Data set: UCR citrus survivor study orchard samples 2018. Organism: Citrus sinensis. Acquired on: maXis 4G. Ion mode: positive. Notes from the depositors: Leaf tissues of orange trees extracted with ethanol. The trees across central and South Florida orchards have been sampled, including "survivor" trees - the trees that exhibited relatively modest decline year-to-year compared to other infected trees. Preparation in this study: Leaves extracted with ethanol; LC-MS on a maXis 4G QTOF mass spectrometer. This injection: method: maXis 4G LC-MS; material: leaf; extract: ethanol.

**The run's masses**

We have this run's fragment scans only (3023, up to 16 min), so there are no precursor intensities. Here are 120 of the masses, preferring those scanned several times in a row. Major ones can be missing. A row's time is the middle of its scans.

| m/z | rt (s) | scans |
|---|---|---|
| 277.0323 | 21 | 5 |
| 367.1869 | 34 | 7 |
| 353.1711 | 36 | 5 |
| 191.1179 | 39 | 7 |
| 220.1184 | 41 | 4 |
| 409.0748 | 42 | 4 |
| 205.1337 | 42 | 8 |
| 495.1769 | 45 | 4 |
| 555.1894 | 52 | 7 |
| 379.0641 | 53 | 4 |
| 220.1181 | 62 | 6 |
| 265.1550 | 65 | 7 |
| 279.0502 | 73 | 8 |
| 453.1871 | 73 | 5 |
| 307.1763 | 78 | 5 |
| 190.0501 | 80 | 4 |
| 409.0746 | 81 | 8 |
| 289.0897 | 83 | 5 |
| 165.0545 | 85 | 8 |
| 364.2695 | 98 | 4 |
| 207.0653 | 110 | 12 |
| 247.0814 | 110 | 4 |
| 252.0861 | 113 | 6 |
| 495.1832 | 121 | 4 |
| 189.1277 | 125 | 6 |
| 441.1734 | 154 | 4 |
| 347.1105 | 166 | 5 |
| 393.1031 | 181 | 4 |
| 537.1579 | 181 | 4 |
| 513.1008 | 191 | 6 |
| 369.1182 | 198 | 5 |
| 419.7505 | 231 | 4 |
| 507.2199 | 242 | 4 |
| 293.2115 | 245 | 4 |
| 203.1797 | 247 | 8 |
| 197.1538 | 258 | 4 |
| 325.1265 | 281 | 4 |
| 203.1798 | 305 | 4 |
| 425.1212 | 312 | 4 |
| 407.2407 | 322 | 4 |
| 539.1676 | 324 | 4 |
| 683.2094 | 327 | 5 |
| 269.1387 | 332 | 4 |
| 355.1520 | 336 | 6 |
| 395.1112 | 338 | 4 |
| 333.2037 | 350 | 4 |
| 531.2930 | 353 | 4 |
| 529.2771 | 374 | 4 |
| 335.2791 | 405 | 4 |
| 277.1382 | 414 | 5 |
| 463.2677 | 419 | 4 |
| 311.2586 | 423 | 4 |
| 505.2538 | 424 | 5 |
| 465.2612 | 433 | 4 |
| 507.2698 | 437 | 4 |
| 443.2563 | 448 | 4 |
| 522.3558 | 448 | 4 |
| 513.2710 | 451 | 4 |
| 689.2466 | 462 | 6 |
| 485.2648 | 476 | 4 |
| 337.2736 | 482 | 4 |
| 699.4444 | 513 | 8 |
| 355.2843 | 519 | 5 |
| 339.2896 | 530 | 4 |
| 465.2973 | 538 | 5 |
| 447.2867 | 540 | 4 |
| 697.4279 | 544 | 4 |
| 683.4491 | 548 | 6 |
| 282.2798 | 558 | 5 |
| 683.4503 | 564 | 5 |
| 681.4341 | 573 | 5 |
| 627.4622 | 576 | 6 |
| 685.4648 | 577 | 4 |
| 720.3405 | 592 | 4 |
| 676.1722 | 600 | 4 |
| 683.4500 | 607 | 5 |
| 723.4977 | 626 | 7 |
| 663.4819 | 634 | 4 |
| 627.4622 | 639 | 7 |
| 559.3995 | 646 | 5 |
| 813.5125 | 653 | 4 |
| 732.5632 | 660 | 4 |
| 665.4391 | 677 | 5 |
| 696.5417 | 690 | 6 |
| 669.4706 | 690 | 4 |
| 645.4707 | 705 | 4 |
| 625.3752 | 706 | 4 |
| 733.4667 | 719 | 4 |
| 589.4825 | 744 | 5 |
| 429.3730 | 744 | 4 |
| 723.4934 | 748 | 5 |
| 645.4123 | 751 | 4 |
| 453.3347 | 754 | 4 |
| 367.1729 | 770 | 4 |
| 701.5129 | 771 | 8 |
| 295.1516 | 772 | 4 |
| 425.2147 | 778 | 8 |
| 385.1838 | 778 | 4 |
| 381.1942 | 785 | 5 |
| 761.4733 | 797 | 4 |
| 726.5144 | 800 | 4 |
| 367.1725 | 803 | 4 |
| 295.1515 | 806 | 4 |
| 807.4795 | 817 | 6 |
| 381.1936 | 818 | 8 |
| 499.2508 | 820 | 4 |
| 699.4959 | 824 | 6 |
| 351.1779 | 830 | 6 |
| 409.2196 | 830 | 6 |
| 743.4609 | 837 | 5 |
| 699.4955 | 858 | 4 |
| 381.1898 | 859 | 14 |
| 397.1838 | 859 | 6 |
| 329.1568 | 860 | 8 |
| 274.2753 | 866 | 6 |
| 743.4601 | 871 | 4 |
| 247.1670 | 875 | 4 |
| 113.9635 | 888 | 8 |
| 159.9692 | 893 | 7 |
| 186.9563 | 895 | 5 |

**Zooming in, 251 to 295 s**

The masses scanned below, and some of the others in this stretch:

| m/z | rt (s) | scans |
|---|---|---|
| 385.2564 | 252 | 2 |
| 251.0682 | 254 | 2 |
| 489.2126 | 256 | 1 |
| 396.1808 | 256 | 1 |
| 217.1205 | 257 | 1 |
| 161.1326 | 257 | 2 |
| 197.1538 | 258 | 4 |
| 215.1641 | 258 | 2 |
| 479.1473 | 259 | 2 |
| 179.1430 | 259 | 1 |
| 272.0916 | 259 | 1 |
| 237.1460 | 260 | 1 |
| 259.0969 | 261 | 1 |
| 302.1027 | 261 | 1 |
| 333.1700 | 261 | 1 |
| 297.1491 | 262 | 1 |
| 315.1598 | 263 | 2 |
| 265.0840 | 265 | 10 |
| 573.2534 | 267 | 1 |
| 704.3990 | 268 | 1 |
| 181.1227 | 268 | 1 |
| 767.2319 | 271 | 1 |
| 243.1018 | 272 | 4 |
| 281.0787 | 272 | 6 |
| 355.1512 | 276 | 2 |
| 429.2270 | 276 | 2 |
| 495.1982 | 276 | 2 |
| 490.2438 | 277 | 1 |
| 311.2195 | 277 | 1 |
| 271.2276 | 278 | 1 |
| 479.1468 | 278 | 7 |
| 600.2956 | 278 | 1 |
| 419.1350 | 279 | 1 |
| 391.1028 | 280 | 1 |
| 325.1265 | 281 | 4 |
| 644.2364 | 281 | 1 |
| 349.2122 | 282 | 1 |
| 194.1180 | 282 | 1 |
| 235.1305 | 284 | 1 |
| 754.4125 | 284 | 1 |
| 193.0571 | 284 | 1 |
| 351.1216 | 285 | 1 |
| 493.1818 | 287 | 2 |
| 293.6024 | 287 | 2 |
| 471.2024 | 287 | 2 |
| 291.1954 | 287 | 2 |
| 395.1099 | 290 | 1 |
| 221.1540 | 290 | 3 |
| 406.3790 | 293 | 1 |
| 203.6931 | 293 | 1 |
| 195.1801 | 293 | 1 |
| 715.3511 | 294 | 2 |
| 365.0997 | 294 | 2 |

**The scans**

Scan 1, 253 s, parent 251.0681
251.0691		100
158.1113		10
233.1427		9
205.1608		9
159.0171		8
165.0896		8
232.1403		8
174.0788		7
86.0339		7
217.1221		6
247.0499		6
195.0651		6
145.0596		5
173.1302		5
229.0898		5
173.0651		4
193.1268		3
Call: The ion is C14H12NaO3+. Another ion of the same compound would help confirm this.

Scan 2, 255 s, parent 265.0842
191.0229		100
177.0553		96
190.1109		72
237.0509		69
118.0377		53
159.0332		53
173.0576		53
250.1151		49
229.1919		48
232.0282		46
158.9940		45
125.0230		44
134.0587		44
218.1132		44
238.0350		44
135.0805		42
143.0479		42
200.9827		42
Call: Low-mass fragments fit 135.0805 C9H11O+, 125.0230 C6H5O3+.

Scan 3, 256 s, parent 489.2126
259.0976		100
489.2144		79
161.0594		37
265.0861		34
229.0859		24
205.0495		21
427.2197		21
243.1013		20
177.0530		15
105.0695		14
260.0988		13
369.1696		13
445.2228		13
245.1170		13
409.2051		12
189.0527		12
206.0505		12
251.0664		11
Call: Ion formula probably C26H33O9+.

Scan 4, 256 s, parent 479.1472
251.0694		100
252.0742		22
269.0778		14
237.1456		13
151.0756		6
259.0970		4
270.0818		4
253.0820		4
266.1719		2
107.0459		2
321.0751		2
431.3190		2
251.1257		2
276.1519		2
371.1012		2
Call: The ion is C28H24NaO6+. Confidence 0.99.
Peak formulas, by exact mass:
  151.0756 = C9H11O2+
  251.0694 = C16H11O3+
  259.0970 = C15H15O4+
  269.0778 = C14H14NaO4+

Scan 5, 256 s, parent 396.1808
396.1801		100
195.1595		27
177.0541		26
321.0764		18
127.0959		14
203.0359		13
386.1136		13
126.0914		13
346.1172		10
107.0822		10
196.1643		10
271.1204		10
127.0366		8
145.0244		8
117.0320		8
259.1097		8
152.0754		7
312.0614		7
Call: Low-mass fragments fit 126.0914 C7H12NO+.

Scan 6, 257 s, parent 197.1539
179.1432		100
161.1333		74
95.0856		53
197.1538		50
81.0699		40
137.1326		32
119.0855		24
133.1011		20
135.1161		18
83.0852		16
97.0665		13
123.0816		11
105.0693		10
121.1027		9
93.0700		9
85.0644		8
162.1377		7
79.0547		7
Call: The ion is C12H21O2+. Confidence 1.00.
Peak formulas, by exact mass:
  79.0547 = C6H7+
  81.0699 = C6H9+
  83.0852 = C6H11+
  85.0644 = C5H9O+
  93.0700 = C7H9+
  95.0856 = C7H11+
  105.0693 = C8H9+
  119.0855 = C9H11+
  133.1011 = C10H13+
  135.1161 = C10H15+ (C2H6O2 lost)
  137.1326 = C10H17+ (C2H4O2 lost)
  161.1333 = C12H17+ (2 H2O lost)
  179.1432 = C12H19O+ (H2O lost)
  197.1538 = C12H21O2+ precursor

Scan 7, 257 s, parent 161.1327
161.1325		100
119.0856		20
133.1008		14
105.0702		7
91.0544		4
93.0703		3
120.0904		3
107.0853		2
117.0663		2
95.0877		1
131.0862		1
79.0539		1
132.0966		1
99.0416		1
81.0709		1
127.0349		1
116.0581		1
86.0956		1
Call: The ion is C12H17+. Possibly formed in the source. Confidence 0.99.
Peak formulas, by exact mass:
  79.0539 = C6H7+ (C6H10 lost)
  91.0544 = C7H7+ (C5H10 lost)
  93.0703 = C7H9+ (C5H8 lost)
  105.0702 = C8H9+ (C4H8 lost)
  107.0853 = C8H11+ (C4H6 lost)
  119.0856 = C9H11+ (C3H6 lost)
  131.0862 = C10H11+ (C2H6 lost)
  133.1008 = C10H13+ (C2H4 lost)
  161.1325 = C12H17+ precursor

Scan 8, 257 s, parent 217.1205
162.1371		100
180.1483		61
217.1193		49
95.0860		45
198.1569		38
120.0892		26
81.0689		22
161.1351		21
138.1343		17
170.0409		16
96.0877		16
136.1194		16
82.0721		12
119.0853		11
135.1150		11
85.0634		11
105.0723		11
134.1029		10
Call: Low-mass fragments fit 119.0853 C9H11+, 95.0860 C7H11+.

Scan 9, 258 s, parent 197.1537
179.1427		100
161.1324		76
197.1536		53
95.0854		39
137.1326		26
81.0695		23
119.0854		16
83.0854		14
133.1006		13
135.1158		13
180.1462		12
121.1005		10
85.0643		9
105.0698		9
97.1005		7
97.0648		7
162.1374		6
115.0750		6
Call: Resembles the [M+H-H2O]+ spectrum of 3-hydroxylauric acid (CCCCCCCCCC(O)CC(=O)O, m/z 199.1693); the precursor differs by -H2. That gives C12H21O2+. The link is tentative.
Peak formulas, by exact mass:
  81.0695 = C6H9+
  83.0854 = C6H11+
  85.0643 = C5H9O+
  95.0854 = C7H11+
  97.0648 = C6H9O+
  97.1005 = C7H13+
  105.0698 = C8H9+
  115.0750 = C6H11O2+ (C6H10 lost)
  119.0854 = C9H11+
  121.1005 = C9H13+ (C3H8O2 lost)
  133.1006 = C10H13+
  135.1158 = C10H15+ (C2H6O2 lost)
  137.1326 = C10H17+ (C2H4O2 lost)
  161.1324 = C12H17+ (2 H2O lost)
  179.1427 = C12H19O+ (H2O lost)
  197.1536 = C12H21O2+ precursor

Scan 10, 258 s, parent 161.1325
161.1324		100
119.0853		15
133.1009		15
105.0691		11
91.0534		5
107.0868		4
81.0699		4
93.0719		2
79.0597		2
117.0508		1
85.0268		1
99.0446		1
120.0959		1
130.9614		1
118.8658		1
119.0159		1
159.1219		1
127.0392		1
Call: The ion is C12H17+. This scan alone may not settle the call. Confidence 0.97.
Peak formulas, by exact mass:
  81.0699 = C6H9+ (C6H8 lost)
  91.0534 = C7H7+ (C5H10 lost)
  105.0691 = C8H9+ (C4H8 lost)
  119.0853 = C9H11+ (C3H6 lost)
  133.1009 = C10H13+ (C2H4 lost)
  161.1324 = C12H17+ precursor

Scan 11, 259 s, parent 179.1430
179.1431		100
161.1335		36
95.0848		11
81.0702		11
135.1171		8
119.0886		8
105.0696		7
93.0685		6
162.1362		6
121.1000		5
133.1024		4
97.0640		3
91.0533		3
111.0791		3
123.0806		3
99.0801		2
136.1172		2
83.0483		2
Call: The ion is C12H19O+. This scan alone may not settle the call.

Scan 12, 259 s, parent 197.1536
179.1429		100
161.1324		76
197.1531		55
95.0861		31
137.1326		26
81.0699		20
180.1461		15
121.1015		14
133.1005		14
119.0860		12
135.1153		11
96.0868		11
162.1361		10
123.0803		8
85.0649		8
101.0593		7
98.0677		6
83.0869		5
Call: The ion is C12H21O2+. Confidence 1.00.
Peak formulas, by exact mass:
  81.0699 = C6H9+
  85.0649 = C5H9O+
  95.0861 = C7H11+
  101.0593 = C5H9O2+ (C7H12 lost)
  119.0860 = C9H11+
  121.1015 = C9H13+ (C3H8O2 lost)
  123.0803 = C8H11O+ (C4H10O lost)
  133.1005 = C10H13+
  137.1326 = C10H17+ (C2H4O2 lost)
  161.1324 = C12H17+ (2 H2O lost)
  179.1429 = C12H19O+ (H2O lost)
  197.1531 = C12H21O2+ precursor

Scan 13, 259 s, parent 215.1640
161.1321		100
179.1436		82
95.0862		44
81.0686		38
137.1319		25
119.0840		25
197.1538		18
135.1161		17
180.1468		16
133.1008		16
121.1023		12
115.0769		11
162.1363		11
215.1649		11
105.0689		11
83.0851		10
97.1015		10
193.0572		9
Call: Ion C12H23O3+, likely [M+H]+ of C12H22O3; structure open. Confidence 0.82.
Peak formulas, by exact mass:
  83.0851 = C6H11+
  95.0862 = C7H11+
  97.1015 = C7H13+
  105.0689 = C8H9+
  133.1008 = C10H13+
  135.1161 = C10H15+
  137.1319 = C10H17+ (C2H6O3 lost)
  161.1321 = C12H17+ (3 H2O lost)
  179.1436 = C12H19O+ (2 H2O lost)
  197.1538 = C12H21O2+ (H2O lost)
  215.1649 = C12H23O3+ precursor

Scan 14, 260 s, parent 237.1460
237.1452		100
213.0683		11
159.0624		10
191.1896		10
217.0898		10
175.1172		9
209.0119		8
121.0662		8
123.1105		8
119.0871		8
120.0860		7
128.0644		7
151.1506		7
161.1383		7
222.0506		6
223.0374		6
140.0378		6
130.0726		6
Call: Appears at about the same time as scan 13, and together they fit one molecule, C12H22O3, as [M+H]+ there and [M+Na]+ here. So this ion is probably C12H22NaO3+.

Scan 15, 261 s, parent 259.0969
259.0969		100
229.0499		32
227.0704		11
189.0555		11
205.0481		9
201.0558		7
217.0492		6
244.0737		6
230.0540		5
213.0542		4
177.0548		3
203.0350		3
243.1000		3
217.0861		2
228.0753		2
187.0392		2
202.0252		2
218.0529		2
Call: Ion C15H15O4+, likely [M+H]+ of C15H14O4; structure open. Confidence 0.90. Likely class: Coumarins and derivatives.
Candidates for C15H14O4 [M+H]+, with the chance of each:
  Xanthoxyletin, COc1c2c(cc3oc(=O)ccc13)OC(C)(C)C=C2 (0.24)
  5-Methoxyseselin, COc1cc2c(c3oc(=O)ccc13)C=CC(C)(C)O2 (0.07)
  not listed (0.69)
Peak formulas, by exact mass:
  177.0548 = C10H9O3+ (C5H6O lost)
  187.0392 = C11H7O3+ (C4H8O lost)
  189.0555 = C11H9O3+ (C4H6O lost)
  213.0542 = C13H9O3+ (C2H6O lost)
  217.0492 = C12H9O4+ (C3H6 lost)
  217.0861 = C13H13O3+ (C2H2O lost)
  227.0704 = C14H11O3+ (CH4O lost)
  229.0499 = C13H9O4+ (C2H6 lost)
  244.0737 = C14H12O4+•
  259.0969 = C15H15O4+ precursor

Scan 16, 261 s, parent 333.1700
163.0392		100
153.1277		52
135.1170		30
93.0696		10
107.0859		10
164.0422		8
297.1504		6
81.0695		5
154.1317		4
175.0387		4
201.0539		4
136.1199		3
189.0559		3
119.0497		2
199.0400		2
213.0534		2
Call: Tentatively Marmin, CC(=CCOc1ccc2ccc(=O)oc2c1)CCC(O)C(C)(C)O (C19H24O5, [M+H]+). Confidence 0.55.
Candidates for C19H24O5 [M+H]+, with the chance of each:
  Marmin, CC(=CCOc1ccc2ccc(=O)oc2c1)CCC(O)C(C)(C)O (0.55)
  not listed (0.45)
Peak formulas, by exact mass:
  81.0695 = C6H9+
  93.0696 = C7H9+
  107.0859 = C8H11+
  135.1170 = C10H15+
  153.1277 = C10H17O+
  163.0392 = C9H7O3+
  175.0387 = C10H7O3+

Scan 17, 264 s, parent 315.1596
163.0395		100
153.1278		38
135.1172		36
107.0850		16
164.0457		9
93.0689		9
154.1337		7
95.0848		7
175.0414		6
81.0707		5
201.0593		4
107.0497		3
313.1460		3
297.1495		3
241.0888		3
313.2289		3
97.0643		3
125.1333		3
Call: Appears at about the same time as scan 16, and the two masses fit one molecule, C19H24O5, as [M+H]+ there and [M+H-H2O]+ here. So this ion is probably C19H23O4+.
Candidates, with the chance of each:
  CC(=CCOc1ccc2ccc(=O)oc2c1)CCC1OC1(C)C as [M+H]+ (0.06)
  Marmin, CC(=CCOc1ccc2ccc(=O)oc2c1)CCC(O)C(C)(C)O as [M+H-H2O]+ (0.06)
  C=C(C)C(O)CCC(C)=CCOc1ccc2ccc(=O)oc2c1 as [M+H]+ (0.06)
  7-(8-hydroxy-3,7-dimethylocta-2,6-dienoxy)chromen-2-one, CC(=CCCC(C)=CCOc1ccc2ccc(=O)oc2c1)CO as [M+H]+ (0.03)
  not listed (0.79)
Peak formulas, by exact mass:
  81.0707 = C6H9+
  93.0689 = C7H9+
  95.0848 = C7H11+
  107.0850 = C8H11+
  135.1172 = C10H15+
  153.1278 = C10H17O+
  163.0395 = C9H7O3+

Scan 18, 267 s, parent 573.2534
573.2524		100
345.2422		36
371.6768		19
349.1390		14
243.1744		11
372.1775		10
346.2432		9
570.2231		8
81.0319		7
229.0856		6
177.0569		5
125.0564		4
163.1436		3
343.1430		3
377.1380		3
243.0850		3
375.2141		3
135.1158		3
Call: Low-mass fragments fit 163.1436 C7H19N2O2+.

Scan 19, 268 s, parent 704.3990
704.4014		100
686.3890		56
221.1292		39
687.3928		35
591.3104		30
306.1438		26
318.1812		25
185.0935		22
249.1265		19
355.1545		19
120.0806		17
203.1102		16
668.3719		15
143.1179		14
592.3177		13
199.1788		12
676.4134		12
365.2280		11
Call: Ion C34H54N7O9+, likely [M+H]+ of C34H53N7O9; structure open. Confidence 0.83.
Peak formulas, by exact mass:
  120.0806 = C8H10N+
  143.1179 = C7H15N2O+
  221.1292 = C12H17N2O2+
  249.1265 = C18H17O+
  306.1438 = C15H20N3O4+
  318.1812 = C17H24N3O3+
  686.3890 = C34H52N7O8+ (H2O lost)
  687.3928 = C34H53N7O8+•
  704.4014 = C34H54N7O9+ precursor

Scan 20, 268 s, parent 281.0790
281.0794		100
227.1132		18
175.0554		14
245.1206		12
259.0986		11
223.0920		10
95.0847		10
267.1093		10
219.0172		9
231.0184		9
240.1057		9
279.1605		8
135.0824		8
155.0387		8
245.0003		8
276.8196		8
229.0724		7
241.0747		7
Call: Ion formula probably C15H14NaO4+. This scan alone may not settle the call.

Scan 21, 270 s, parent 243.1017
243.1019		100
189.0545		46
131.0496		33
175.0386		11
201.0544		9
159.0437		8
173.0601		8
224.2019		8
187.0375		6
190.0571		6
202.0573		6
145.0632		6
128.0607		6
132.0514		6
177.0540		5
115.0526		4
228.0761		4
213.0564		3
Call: The ion is C15H15O3+. Confidence 1.00. Likely class: Coumarins and derivatives.
Peak formulas, by exact mass:
  131.0496 = C9H7O+
  159.0437 = C10H7O2+ (C5H8O lost)
  173.0601 = C11H9O2+ (C4H6O lost)
  175.0386 = C10H7O3+ (C5H8 lost)
  177.0540 = C10H9O3+ (C5H6 lost)
  189.0545 = C11H9O3+ (C4H6 lost)
  201.0544 = C12H9O3+ (C3H6 lost)
  243.1019 = C15H15O3+ precursor

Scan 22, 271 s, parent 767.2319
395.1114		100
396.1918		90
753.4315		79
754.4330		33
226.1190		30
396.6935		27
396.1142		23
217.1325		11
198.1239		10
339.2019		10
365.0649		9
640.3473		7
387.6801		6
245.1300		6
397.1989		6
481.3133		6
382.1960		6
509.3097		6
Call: Ion formula probably C40H40NaO14+. Confidence 0.84.
Peak formulas, by exact mass:
  226.1190 = C12H18O4+•
  365.0649 = C20H13O7+
  397.1989 = C22H30NaO5+

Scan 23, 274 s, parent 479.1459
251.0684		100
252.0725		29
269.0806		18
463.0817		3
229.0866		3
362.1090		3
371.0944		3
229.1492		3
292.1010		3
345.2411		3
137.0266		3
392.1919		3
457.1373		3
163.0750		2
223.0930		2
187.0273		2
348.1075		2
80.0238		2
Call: Ion formula probably C28H24NaO6+. This scan alone may not settle the call. Confidence 0.90.
Peak formulas, by exact mass:
  251.0684 = C14H12NaO3+
  269.0806 = C16H13O4+

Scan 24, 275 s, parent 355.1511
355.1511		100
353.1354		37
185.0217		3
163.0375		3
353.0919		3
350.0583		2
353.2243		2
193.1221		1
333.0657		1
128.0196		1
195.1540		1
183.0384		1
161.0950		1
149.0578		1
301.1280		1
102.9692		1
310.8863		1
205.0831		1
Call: Ion formula probably C19H24NaO5+. This scan alone may not settle the call.

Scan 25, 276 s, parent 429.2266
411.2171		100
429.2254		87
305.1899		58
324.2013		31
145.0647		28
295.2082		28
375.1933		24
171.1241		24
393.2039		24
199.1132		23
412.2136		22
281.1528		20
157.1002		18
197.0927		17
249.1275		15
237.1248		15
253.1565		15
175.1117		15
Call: Ion formula probably C25H33O6+.

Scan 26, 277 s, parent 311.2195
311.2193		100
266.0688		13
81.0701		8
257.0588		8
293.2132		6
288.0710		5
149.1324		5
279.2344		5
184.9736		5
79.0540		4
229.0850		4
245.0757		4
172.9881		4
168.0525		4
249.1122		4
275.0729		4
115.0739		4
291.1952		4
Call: Low-mass fragments fit 81.0701 C6H9+, 79.0540 C6H7+.

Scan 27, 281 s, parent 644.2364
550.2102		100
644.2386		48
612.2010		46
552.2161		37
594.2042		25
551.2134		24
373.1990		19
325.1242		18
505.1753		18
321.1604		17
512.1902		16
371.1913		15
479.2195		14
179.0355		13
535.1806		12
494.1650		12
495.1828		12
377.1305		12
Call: No confident match or formula.

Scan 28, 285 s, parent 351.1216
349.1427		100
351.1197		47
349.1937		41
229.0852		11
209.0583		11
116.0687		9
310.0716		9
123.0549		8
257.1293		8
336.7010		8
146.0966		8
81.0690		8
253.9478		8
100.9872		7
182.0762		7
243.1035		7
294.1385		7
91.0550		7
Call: Low-mass fragments fit 146.0966 C10H12N+.

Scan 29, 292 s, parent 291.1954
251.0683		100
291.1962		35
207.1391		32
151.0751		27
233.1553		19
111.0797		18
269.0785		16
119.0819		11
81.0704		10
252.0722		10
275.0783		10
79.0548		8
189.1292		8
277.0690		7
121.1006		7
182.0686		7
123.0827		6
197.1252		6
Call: Ion formula probably C18H27O3+.

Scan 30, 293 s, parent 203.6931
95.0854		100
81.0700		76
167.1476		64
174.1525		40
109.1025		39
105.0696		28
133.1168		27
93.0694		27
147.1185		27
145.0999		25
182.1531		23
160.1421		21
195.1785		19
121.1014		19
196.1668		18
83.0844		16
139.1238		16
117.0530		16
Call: Not annotated.

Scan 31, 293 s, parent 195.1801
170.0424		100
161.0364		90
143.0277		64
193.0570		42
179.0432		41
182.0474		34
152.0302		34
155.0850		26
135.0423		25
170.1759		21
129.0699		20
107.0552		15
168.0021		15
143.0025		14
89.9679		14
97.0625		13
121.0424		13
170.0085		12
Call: Not annotated.

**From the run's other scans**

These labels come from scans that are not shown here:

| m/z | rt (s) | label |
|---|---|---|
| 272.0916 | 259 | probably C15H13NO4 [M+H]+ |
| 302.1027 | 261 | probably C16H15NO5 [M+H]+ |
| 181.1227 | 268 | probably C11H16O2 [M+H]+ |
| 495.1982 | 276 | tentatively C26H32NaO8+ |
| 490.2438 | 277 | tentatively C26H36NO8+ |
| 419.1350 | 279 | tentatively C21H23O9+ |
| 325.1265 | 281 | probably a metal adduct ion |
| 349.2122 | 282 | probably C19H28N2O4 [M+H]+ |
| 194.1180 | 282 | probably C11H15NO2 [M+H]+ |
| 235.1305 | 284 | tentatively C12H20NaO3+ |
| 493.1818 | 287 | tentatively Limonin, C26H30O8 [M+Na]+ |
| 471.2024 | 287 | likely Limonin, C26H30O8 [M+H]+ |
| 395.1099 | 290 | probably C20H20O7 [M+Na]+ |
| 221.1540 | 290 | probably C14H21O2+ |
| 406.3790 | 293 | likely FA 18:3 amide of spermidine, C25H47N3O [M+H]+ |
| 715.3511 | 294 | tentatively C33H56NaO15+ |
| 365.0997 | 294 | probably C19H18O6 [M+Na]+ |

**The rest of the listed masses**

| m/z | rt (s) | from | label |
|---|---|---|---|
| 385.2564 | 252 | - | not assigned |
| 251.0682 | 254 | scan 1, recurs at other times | probably C14H12NaO3+ (perhaps background, or a peak's tail) |
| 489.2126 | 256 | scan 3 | tentatively C26H33O9+ |
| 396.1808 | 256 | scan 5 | not assigned |
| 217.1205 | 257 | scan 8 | not assigned |
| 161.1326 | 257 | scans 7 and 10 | C12H17+ |
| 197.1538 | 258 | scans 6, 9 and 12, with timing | probably [M+H-H2O]+ of the molecule that gives 215.1641 (C12H22O3) |
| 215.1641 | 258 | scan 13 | probably C12H22O3 [M+H]+ |
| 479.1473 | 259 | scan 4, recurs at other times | C28H24NaO6+ (perhaps background, or a peak's tail) |
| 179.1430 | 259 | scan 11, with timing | probably [M+H-2H2O]+ of the molecule that gives 215.1641 (C12H22O3) |
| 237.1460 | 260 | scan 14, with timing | probably [M+Na]+ of the molecule that gives 215.1641 (C12H22O3) |
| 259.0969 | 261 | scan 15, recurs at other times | probably C15H14O4 [M+H]+ (perhaps background, or a peak's tail) |
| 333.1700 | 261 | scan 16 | tentatively Marmin, C19H24O5 [M+H]+ |
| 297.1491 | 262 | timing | probably [M+H-2H2O]+ of the molecule that gives 333.1700 (tentatively Marmin) |
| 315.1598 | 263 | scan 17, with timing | probably [M+H-H2O]+ of the molecule that gives 333.1700 (tentatively Marmin) |
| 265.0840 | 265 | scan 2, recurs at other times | not assigned (perhaps background, or a peak's tail) |
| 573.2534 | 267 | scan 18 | not assigned |
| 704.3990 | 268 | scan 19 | probably C34H53N7O9 [M+H]+ |
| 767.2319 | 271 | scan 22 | tentatively C40H40NaO14+ |
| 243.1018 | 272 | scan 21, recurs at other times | C15H15O3+ (perhaps background, or a peak's tail) |
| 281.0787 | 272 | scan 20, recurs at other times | tentatively C15H14NaO4+ (perhaps background, or a peak's tail) |
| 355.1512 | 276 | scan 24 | tentatively C19H24NaO5+ |
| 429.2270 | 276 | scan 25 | tentatively C25H33O6+ |
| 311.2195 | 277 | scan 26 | not assigned |
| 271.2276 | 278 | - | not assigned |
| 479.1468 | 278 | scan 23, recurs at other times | tentatively C28H24NaO6+ (perhaps background, or a peak's tail) |
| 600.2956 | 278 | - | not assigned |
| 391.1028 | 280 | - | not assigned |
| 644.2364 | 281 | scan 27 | not assigned |
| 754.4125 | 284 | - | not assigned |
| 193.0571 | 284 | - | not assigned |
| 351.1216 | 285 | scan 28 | not assigned |
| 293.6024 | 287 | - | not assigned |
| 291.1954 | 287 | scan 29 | tentatively C18H27O3+ |
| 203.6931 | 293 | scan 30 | not assigned |
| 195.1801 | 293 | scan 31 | not assigned |

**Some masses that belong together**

- At 258 s, 4 masses probably come from one molecule, C12H22O3: 215.1641 [M+H]+, 237.1460 [M+Na]+, 197.1538 [M+H-H2O]+ and 179.1430 [M+H-2H2O]+.
- At 261 s, 3 masses probably come from one molecule, tentatively Marmin (C19H24O5): 333.1700 [M+H]+, 315.1598 [M+H-H2O]+ and 297.1491 [M+H-2H2O]+.